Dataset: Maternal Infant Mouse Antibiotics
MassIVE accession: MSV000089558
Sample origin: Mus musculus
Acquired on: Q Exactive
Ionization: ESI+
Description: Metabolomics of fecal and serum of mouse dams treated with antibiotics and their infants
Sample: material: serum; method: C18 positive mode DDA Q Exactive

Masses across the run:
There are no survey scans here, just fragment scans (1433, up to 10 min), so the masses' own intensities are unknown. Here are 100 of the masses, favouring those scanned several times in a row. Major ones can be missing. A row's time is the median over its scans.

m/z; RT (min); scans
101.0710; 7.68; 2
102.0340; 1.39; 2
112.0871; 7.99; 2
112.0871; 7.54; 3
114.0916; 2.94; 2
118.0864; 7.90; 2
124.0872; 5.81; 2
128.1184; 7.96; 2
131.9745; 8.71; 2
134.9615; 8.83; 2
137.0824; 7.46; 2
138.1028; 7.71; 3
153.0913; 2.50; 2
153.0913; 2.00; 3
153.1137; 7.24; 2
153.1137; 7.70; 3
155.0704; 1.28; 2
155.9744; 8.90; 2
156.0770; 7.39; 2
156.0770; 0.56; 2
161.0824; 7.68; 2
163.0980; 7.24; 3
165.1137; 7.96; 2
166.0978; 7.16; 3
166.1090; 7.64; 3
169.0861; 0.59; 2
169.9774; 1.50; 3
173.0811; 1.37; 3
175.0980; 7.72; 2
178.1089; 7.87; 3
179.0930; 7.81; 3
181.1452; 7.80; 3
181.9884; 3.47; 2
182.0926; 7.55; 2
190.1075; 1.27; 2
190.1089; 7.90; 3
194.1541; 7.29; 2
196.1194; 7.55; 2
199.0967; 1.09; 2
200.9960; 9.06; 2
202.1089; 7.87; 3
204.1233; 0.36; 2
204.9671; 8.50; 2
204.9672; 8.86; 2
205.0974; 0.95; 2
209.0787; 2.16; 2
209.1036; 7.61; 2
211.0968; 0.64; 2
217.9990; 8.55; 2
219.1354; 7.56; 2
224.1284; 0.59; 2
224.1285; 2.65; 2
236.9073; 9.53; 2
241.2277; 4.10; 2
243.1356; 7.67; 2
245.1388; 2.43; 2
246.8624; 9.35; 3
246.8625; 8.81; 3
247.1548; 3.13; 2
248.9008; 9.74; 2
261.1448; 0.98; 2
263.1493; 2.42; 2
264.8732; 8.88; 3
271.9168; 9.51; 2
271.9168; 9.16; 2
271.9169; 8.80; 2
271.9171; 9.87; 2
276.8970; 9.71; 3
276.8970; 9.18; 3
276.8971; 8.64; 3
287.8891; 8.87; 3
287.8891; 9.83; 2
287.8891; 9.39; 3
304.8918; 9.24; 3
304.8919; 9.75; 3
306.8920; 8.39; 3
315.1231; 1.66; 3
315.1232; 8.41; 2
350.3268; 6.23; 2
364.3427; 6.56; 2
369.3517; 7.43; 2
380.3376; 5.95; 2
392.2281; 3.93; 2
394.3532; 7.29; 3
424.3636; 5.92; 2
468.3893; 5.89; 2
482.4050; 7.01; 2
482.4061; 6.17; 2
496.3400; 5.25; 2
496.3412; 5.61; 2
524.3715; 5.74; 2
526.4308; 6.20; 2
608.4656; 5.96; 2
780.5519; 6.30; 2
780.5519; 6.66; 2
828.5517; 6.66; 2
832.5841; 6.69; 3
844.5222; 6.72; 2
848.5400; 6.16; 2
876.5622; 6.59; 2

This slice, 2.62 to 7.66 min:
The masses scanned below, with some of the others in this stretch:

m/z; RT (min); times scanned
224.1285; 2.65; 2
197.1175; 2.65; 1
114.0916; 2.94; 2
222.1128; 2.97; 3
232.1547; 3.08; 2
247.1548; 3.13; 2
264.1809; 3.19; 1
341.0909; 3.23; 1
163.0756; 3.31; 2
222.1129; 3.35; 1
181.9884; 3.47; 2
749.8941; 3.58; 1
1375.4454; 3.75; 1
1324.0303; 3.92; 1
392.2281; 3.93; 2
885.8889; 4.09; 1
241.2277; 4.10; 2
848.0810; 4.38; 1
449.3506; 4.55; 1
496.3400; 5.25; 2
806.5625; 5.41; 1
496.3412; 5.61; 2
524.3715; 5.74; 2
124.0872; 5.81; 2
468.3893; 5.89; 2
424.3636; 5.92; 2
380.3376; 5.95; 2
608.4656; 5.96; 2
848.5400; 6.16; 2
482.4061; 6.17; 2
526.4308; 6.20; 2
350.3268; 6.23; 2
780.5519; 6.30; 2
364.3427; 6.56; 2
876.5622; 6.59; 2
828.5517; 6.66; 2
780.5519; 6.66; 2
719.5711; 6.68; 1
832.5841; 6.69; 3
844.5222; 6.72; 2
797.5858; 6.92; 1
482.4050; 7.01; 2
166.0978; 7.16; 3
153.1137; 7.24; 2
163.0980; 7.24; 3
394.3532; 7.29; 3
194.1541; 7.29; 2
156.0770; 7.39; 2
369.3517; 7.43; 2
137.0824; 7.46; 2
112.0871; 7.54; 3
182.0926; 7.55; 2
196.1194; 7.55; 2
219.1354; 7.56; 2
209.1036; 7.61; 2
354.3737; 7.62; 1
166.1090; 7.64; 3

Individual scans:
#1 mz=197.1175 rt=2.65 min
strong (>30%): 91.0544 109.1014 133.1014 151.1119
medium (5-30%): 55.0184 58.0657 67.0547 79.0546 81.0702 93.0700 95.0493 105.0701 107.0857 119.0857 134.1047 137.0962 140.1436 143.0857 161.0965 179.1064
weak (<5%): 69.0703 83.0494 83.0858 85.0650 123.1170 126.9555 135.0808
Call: Composition C11H17O3+; not identified further.
Peaks: 55.0184: C3H3O+; 67.0547: C5H7+; 69.0703: C5H9+; 79.0546: C6H7+; 81.0702: C6H9+; 83.0494: C5H7O+; 83.0858: C6H11+; 85.0650: C5H9O+; 91.0544: C7H7+; 93.0700: C7H9+; 95.0493: C6H7O+; 105.0701: C8H9+ (C3H8O3 lost); 107.0857: C8H11+ (C3H6O3 lost); 109.1014: C8H13+ (C3H4O3 lost); 119.0857: C9H11+ (C2H6O3 lost); 123.1170: C9H15+ (C2H2O3 lost); 133.1014: C10H13+ (CH2O2 + H2O lost); 135.0808: C9H11O+ (C2H6O2 lost); 137.0962: C9H13O+ (C2H4O2 lost); 143.0857: C11H11+ (3 H2O lost); 151.1119: C10H15O+ (CH2O2 lost); 161.0965: C11H13O+ (2 H2O lost); 179.1064: C11H15O2+ (H2O lost)

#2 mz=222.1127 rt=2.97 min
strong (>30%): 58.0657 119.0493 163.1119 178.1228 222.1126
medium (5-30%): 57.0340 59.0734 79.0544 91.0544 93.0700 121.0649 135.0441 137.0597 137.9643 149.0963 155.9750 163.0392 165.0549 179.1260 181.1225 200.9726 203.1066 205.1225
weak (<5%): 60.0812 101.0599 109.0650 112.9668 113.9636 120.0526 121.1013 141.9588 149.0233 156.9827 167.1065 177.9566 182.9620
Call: Composition C12H16NO3+; not identified further.
Peaks: 57.0340: C3H5O+; 58.0657: C3H8N+; 60.0812: C3H10N+; 79.0544: C6H7+; 91.0544: C7H7+; 93.0700: C7H9+; 101.0599: C5H9O2+; 109.0650: C7H9O+; 119.0493: C8H7O+; 121.0649: C8H9O+; 121.1013: C9H13+; 135.0441: C8H7O2+ (C4H9NO lost); 137.0597: C8H9O2+ (C4H7NO lost); 149.0233: C8H5O3+ (C4H11N lost); 149.0963: C10H13O+ (C2H3NO2 lost); 163.0392: C9H7O3+ (C3H9N lost); 163.1119: C11H15O+ (CHNO2 lost); 165.0549: C9H9O3+ (C3H7N lost); 167.1065: C10H15O2+ (C2HNO lost); 178.1228: C11H16NO+ (CO2 lost); 222.1126: C12H16NO3+ precursor

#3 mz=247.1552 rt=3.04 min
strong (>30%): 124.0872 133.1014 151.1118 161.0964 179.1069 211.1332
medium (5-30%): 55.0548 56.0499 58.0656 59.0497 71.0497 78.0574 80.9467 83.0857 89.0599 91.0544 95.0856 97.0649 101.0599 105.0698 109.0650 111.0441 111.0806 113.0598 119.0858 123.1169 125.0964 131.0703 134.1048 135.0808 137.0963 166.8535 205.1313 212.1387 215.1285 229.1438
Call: Likely formula C12H22O5 ([M+H]+, ion C12H23O5+).
Peaks: 55.0548: C4H7+; 59.0497: C3H7O+; 71.0497: C4H7O+; 83.0857: C6H11+; 89.0599: C4H9O2+; 91.0544: C7H7+; 95.0856: C7H11+; 97.0649: C6H9O+; 101.0599: C5H9O2+; 105.0698: C8H9+; 109.0650: C7H9O+; 111.0441: C6H7O2+; 111.0806: C7H11O+; 113.0598: C6H9O2+; 119.0858: C9H11+; 123.1169: C9H15+; 125.0964: C8H13O+; 131.0703: C6H11O3+; 133.1014: C10H13+; 135.0808: C9H11O+; 137.0963: C9H13O+; 151.1118: C10H15O+; 161.0964: C11H13O+; 179.1069: C11H15O2+; 211.1332: C12H19O3+ (2 H2O lost); 215.1285: C11H19O4+ (CH4O lost); 229.1438: C12H21O4+ (H2O lost)

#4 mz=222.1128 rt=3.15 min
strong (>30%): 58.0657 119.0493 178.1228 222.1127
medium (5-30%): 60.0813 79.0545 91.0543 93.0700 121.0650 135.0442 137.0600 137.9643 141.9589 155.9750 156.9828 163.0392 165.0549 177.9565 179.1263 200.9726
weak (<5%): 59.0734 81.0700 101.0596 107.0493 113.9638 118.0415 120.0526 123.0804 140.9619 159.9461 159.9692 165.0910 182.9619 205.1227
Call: Composition C12H16NO3+; not identified further.
Peaks: 58.0657: C3H8N+; 60.0813: C3H10N+; 79.0545: C6H7+; 81.0700: C6H9+; 91.0543: C7H7+; 93.0700: C7H9+; 101.0596: C5H9O2+; 107.0493: C7H7O+; 119.0493: C8H7O+; 121.0650: C8H9O+; 123.0804: C8H11O+ (C4H5NO2 lost); 135.0442: C8H7O2+ (C4H9NO lost); 137.0600: C8H9O2+ (C4H7NO lost); 163.0392: C9H7O3+ (C3H9N lost); 165.0549: C9H9O3+ (C3H7N lost); 165.0910: C10H13O2+ (C2H3NO lost); 178.1228: C11H16NO+ (CO2 lost); 222.1127: C12H16NO3+ precursor

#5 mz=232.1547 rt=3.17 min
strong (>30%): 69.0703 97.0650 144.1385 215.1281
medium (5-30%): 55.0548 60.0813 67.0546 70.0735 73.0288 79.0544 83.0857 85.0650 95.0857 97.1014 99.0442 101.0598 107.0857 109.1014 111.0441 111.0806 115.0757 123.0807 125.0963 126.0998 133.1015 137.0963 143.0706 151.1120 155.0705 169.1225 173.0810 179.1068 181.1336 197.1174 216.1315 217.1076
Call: Composition C11H22NO4+; not identified further.
Peaks: 55.0548: C4H7+; 67.0546: C5H7+; 69.0703: C5H9+; 73.0288: C3H5O2+; 79.0544: C6H7+; 83.0857: C6H11+; 85.0650: C5H9O+; 95.0857: C7H11+; 97.0650: C6H9O+; 97.1014: C7H13+; 99.0442: C5H7O2+; 101.0598: C5H9O2+; 107.0857: C8H11+; 109.1014: C8H13+; 111.0441: C6H7O2+; 111.0806: C7H11O+; 115.0757: C6H11O2+; 123.0807: C8H11O+; 125.0963: C8H13O+; 133.1015: C10H13+; 137.0963: C9H13O+; 143.0706: C7H11O3+ (C4H11NO lost); 151.1120: C10H15O+; 155.0705: C8H11O3+; 169.1225: C10H17O2+ (CH5NO2 lost); 173.0810: C8H13O4+ (C3H9N lost); 179.1068: C11H15O2+ (2 H2O + NH3 lost); 197.1174: C11H17O3+ (H2O + NH3 lost); 215.1281: C11H19O4+ (NH3 lost)

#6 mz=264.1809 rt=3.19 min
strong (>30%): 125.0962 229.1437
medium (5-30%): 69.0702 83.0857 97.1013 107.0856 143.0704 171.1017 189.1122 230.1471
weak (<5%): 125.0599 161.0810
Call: Elutes with scan 3, and together they fit one molecule, C12H22O5, as [M+H]+ there and [M+NH4]+ here. [M+NH4]+ of C12H22O5; a weak lead is 9-(3-hydroxypropoxy)-9-oxononanoic acid, O=C(O)CCCCCCCC(=O)OCCCO or something close to it.
Possible structures for C12H22O5 [M+NH4]+ (probability): 9-(3-hydroxypropoxy)-9-oxononanoic acid, O=C(O)CCCCCCCC(=O)OCCCO, p=0.31; 9-(2-hydroxypropoxy)-9-oxononanoic acid, CC(O)COC(=O)CCCCCCCC(=O)O, p=0.19; not listed, p=0.50
Peaks: 69.0702: C5H9+; 83.0857: C6H11+; 97.1013: C7H13+; 107.0856: C8H11+; 125.0599: C7H9O2+; 125.0962: C8H13O+; 143.0704: C7H11O3+; 161.0810: C7H13O4+; 171.1017: C9H15O3+; 189.1122: C9H17O4+ (C3H9NO lost); 229.1437: C12H21O4+ (H2O + NH3 lost)

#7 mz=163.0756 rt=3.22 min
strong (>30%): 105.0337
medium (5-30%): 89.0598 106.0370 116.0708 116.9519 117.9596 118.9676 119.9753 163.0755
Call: Composition C10H11O2+; not identified further. May be an in-source fragment.
Peaks: 105.0337: C7H5O+ (C3H6O lost); 163.0755: C10H11O2+ precursor

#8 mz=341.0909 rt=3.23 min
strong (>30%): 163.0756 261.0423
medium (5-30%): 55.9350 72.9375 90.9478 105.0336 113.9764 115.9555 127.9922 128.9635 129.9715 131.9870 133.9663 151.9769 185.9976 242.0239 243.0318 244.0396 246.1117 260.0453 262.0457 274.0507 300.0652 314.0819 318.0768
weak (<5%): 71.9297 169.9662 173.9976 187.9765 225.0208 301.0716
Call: Likely iron adduct ion: FeC14H23NO5+.

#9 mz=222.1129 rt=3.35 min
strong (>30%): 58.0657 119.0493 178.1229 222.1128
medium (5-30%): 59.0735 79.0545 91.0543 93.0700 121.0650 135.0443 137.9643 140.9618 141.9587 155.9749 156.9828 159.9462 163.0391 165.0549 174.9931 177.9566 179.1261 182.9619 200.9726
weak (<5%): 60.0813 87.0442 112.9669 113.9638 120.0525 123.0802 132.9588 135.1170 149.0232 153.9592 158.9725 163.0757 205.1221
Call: Composition C12H16NO3+; not identified further.
Peaks: 58.0657: C3H8N+; 60.0813: C3H10N+; 79.0545: C6H7+; 87.0442: C4H7O2+; 91.0543: C7H7+; 93.0700: C7H9+; 119.0493: C8H7O+; 121.0650: C8H9O+; 123.0802: C8H11O+ (C4H5NO2 lost); 135.0443: C8H7O2+ (C4H9NO lost); 135.1170: C10H15+ (C2HNO3 lost); 149.0232: C8H5O3+ (C4H11N lost); 163.0391: C9H7O3+ (C3H9N lost); 163.0757: C10H11O2+ (C2H5NO lost); 165.0549: C9H9O3+ (C3H7N lost); 178.1229: C11H16NO+ (CO2 lost); 222.1128: C12H16NO3+ precursor

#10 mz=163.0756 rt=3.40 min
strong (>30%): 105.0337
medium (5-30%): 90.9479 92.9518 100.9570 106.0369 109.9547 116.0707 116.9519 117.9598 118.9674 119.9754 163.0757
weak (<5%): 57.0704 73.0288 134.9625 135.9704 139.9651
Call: Composition C10H11O2+; not identified further.
Possible structures for C10H10O2 [M+H]+ (probability): Benzoylacetone, CC(=O)CC(=O)c1ccccc1, p=0.34; Allyl benzoate, C=CCOC(=O)c1ccccc1, p=0.18; not listed, p=0.48
Peaks: 73.0288: C3H5O2+ (C7H6 lost); 105.0337: C7H5O+ (C3H6O lost); 163.0757: C10H11O2+ precursor

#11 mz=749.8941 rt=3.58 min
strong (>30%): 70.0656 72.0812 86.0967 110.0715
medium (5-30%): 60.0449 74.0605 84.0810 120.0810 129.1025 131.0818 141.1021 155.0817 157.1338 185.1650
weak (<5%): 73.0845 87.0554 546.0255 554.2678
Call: Small ions: 157.1338 C8H17N2O+, 155.0817 C7H11N2O2+, 141.1021 C7H13N2O+, 131.0818 C5H11N2O2+, 129.1025 C6H13N2O+, 120.0810 C8H10N+, 110.0715 C5H8N3+, 86.0967 C5H12N+, 84.0810 C5H10N+, 74.0605 C3H8NO+, 72.0812 C4H10N+, 70.0656 C4H8N+, 60.0449 C2H6NO+. Possible markers: 120.0810 (phenylalanine immonium), 110.0715 (histidine immonium), 86.0967 (leucine or isoleucine immonium).

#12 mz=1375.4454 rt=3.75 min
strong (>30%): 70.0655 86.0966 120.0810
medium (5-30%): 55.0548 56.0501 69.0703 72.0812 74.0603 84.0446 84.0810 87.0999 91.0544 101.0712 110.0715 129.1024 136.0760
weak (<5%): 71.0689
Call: Small ions: 136.0760 C8H10NO+, 129.1024 C6H13N2O+, 120.0810 C8H10N+, 110.0715 C5H8N3+, 101.0712 C4H9N2O+, 91.0544 C7H7+, 86.0966 C5H12N+, 84.0810 C5H10N+, 84.0446 C4H6NO+, 74.0603 C3H8NO+, 72.0812 C4H10N+, 70.0655 C4H8N+, 69.0703 C5H9+, 56.0501 C3H6N+, 55.0548 C4H7+. Possible markers: 120.0810 (phenylalanine immonium), 110.0715 (histidine immonium), 86.0966 (leucine or isoleucine immonium).

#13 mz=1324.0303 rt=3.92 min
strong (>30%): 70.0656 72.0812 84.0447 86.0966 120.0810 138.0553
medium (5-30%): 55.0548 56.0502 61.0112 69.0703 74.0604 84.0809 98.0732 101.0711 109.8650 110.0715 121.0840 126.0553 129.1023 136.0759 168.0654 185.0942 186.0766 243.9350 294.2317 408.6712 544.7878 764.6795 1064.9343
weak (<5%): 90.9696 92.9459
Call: Small ions: 168.0654 C8H10NO3+, 138.0553 C7H8NO2+, 136.0759 C8H10NO+, 129.1023 C6H13N2O+, 126.0553 C6H8NO2+, 120.0810 C8H10N+, 110.0715 C5H8N3+, 101.0711 C4H9N2O+, 86.0966 C5H12N+, 84.0809 C5H10N+, 84.0447 C4H6NO+, 74.0604 C3H8NO+, 72.0812 C4H10N+, 70.0656 C4H8N+, 69.0703 C5H9+, 55.0548 C4H7+. Possible markers: 136.0759 (tyrosine immonium), 120.0810 (phenylalanine immonium), 110.0715 (histidine immonium).

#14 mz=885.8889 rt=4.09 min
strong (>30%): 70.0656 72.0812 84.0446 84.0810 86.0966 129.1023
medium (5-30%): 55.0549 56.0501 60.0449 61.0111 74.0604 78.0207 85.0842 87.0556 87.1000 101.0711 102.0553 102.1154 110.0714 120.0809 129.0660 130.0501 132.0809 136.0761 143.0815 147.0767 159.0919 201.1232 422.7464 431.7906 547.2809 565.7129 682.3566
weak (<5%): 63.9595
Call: Small ions: 159.0919 C10H11N2+, 147.0767 C5H11N2O3+, 143.0815 C6H11N2O2+, 136.0761 C8H10NO+, 132.0809 C9H10N+, 130.0501 C5H8NO3+, 129.1023 C6H13N2O+, 129.0660 C5H9N2O2+, 120.0809 C8H10N+, 110.0714 C5H8N3+, 102.0553 C4H8NO2+, 101.0711 C4H9N2O+, 87.0556 C3H7N2O+, 86.0966 C5H12N+, 84.0810 C5H10N+, 84.0446 C4H6NO+, 74.0604 C3H8NO+, 72.0812 C4H10N+, 70.0656 C4H8N+, 60.0449 C2H6NO+, 56.0501 C3H6N+, 55.0549 C4H7+. Possible markers: 120.0809 (phenylalanine immonium), 110.0714 (histidine immonium), 86.0966 (leucine or isoleucine immonium).

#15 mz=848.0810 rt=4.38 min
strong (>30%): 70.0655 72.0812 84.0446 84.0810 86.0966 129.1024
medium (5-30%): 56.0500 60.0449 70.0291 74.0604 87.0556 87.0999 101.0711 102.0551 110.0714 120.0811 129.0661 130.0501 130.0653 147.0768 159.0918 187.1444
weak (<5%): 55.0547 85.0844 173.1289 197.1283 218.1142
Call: Small ions: 159.0918 C10H11N2+, 147.0768 C5H11N2O3+, 130.0653 C9H8N+, 130.0501 C5H8NO3+, 129.1024 C6H13N2O+, 129.0661 C5H9N2O2+, 120.0811 C8H10N+, 110.0714 C5H8N3+, 102.0551 C4H8NO2+, 101.0711 C4H9N2O+, 87.0556 C3H7N2O+, 86.0966 C5H12N+, 84.0810 C5H10N+, 84.0446 C4H6NO+, 74.0604 C3H8NO+, 72.0812 C4H10N+, 70.0655 C4H8N+, 70.0291 C3H4NO+, 60.0449 C2H6NO+, 56.0500 C3H6N+. Possible markers: 120.0811 (phenylalanine immonium), 86.0966 (leucine or isoleucine immonium), 84.0810 (lysine or pipecolate immonium).

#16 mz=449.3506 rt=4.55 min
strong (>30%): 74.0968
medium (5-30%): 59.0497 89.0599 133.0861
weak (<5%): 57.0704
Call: Small ions: 133.0861 C6H13O3+, 89.0599 C4H9O2+, 74.0968 C4H12N+, 59.0497 C3H7O+.

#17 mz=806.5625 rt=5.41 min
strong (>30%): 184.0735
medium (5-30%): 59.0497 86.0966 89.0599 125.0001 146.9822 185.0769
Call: Small ions: 89.0599 C4H9O2+, 86.0966 C5H12N+, 59.0497 C3H7O+.

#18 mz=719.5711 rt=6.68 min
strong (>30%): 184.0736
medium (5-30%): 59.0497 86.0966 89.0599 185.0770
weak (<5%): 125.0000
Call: Likely formula C39H79N2O7P ([M+H]+, ion C39H80N2O7P+).
Peaks: 59.0497: C3H7O+; 86.0966: C5H12N+; 125.0000: C2H6O4P+; 184.0736: C5H15NO4P+

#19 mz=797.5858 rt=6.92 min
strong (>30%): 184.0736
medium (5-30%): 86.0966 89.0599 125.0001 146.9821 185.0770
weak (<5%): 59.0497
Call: Small ions: 89.0599 C4H9O2+, 86.0966 C5H12N+.

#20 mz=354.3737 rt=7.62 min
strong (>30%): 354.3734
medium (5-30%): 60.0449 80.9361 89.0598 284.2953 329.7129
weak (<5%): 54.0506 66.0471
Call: Ion formula probably C23H48NO+.
Possible structures for C23H47NO [M+H]+ (probability): N-pentan-3-yloctadecanamide, CCCCCCCCCCCCCCCCCC(=O)NC(CC)CC, p=0.09; amylamine-C18:0, CCCCCCCCCCCCCCCCCC(=O)NCCCCC, p=0.04; N-(3-methylbutyl)octadecanamide, CCCCCCCCCCCCCCCCCC(=O)NCCC(C)C, p=0.03; not listed, p=0.84
Peaks: 60.0449: C2H6NO+; 284.2953: C18H38NO+ (C5H10 lost); 354.3734: C23H48NO+ precursor

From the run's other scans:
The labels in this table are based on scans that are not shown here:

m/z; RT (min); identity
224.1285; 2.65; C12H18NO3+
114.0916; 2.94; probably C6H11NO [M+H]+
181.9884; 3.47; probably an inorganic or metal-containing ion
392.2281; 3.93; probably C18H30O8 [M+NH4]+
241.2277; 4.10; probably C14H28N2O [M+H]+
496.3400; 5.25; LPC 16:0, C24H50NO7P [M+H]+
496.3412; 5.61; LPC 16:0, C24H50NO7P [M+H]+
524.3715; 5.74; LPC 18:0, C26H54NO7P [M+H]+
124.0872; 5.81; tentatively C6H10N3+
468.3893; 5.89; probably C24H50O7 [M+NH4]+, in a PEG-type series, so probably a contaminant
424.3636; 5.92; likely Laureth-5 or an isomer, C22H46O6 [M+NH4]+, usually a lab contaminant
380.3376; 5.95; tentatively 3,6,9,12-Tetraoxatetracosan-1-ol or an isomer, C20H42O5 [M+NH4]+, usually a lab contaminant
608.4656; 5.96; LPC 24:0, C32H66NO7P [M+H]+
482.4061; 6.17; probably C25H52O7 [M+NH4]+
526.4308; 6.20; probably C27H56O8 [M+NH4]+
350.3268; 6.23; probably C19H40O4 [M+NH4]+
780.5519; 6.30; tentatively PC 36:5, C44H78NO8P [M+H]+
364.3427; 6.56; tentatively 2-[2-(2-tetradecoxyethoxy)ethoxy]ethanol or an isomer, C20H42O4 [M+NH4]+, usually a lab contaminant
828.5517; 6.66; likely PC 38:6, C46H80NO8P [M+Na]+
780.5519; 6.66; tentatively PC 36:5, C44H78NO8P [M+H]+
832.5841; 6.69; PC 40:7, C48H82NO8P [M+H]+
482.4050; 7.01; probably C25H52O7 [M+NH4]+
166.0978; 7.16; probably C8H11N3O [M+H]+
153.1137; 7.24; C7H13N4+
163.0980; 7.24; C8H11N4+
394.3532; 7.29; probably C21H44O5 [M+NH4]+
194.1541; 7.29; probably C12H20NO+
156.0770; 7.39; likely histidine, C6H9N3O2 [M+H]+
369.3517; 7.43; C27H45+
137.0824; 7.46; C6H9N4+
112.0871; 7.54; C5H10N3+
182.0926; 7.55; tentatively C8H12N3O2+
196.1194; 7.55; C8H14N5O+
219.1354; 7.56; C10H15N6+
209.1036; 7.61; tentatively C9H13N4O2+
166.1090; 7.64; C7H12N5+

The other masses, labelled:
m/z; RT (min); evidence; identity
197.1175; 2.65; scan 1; C11H17O3+
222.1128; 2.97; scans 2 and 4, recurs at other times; C12H16NO3+ (perhaps background, or a peak's tail)
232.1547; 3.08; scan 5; C11H22NO4+
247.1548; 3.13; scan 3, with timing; probably [M+H]+ of the molecule that gives 264.1809 (tentatively 9-(3-hydroxypropoxy)-9-oxononanoic acid or an isomer), usually a lab contaminant
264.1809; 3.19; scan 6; tentatively 9-(3-hydroxypropoxy)-9-oxononanoic acid or an isomer, C12H22O5 [M+NH4]+, usually a lab contaminant
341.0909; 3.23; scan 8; probably an iron adduct ion
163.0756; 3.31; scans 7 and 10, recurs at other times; C10H11O2+ (perhaps background, or a peak's tail)
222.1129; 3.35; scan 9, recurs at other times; C12H16NO3+ (perhaps background, or a peak's tail)
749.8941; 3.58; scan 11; unknown
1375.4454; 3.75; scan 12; unknown
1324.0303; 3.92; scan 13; unknown
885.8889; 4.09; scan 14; unknown
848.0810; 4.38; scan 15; unknown
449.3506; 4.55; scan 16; unknown
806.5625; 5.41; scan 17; unknown
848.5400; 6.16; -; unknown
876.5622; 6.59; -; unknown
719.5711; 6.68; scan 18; probably C39H79N2O7P [M+H]+
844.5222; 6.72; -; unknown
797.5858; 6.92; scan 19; unknown
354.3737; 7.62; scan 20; tentatively C23H48NO+

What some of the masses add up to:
- At 3.19 min, 2 masses probably come from one molecule, tentatively 9-(3-hydroxypropoxy)-9-oxononanoic acid or an isomer (C12H22O5), usually a lab contaminant: 264.1809 [M+NH4]+ and 247.1548 [M+H]+.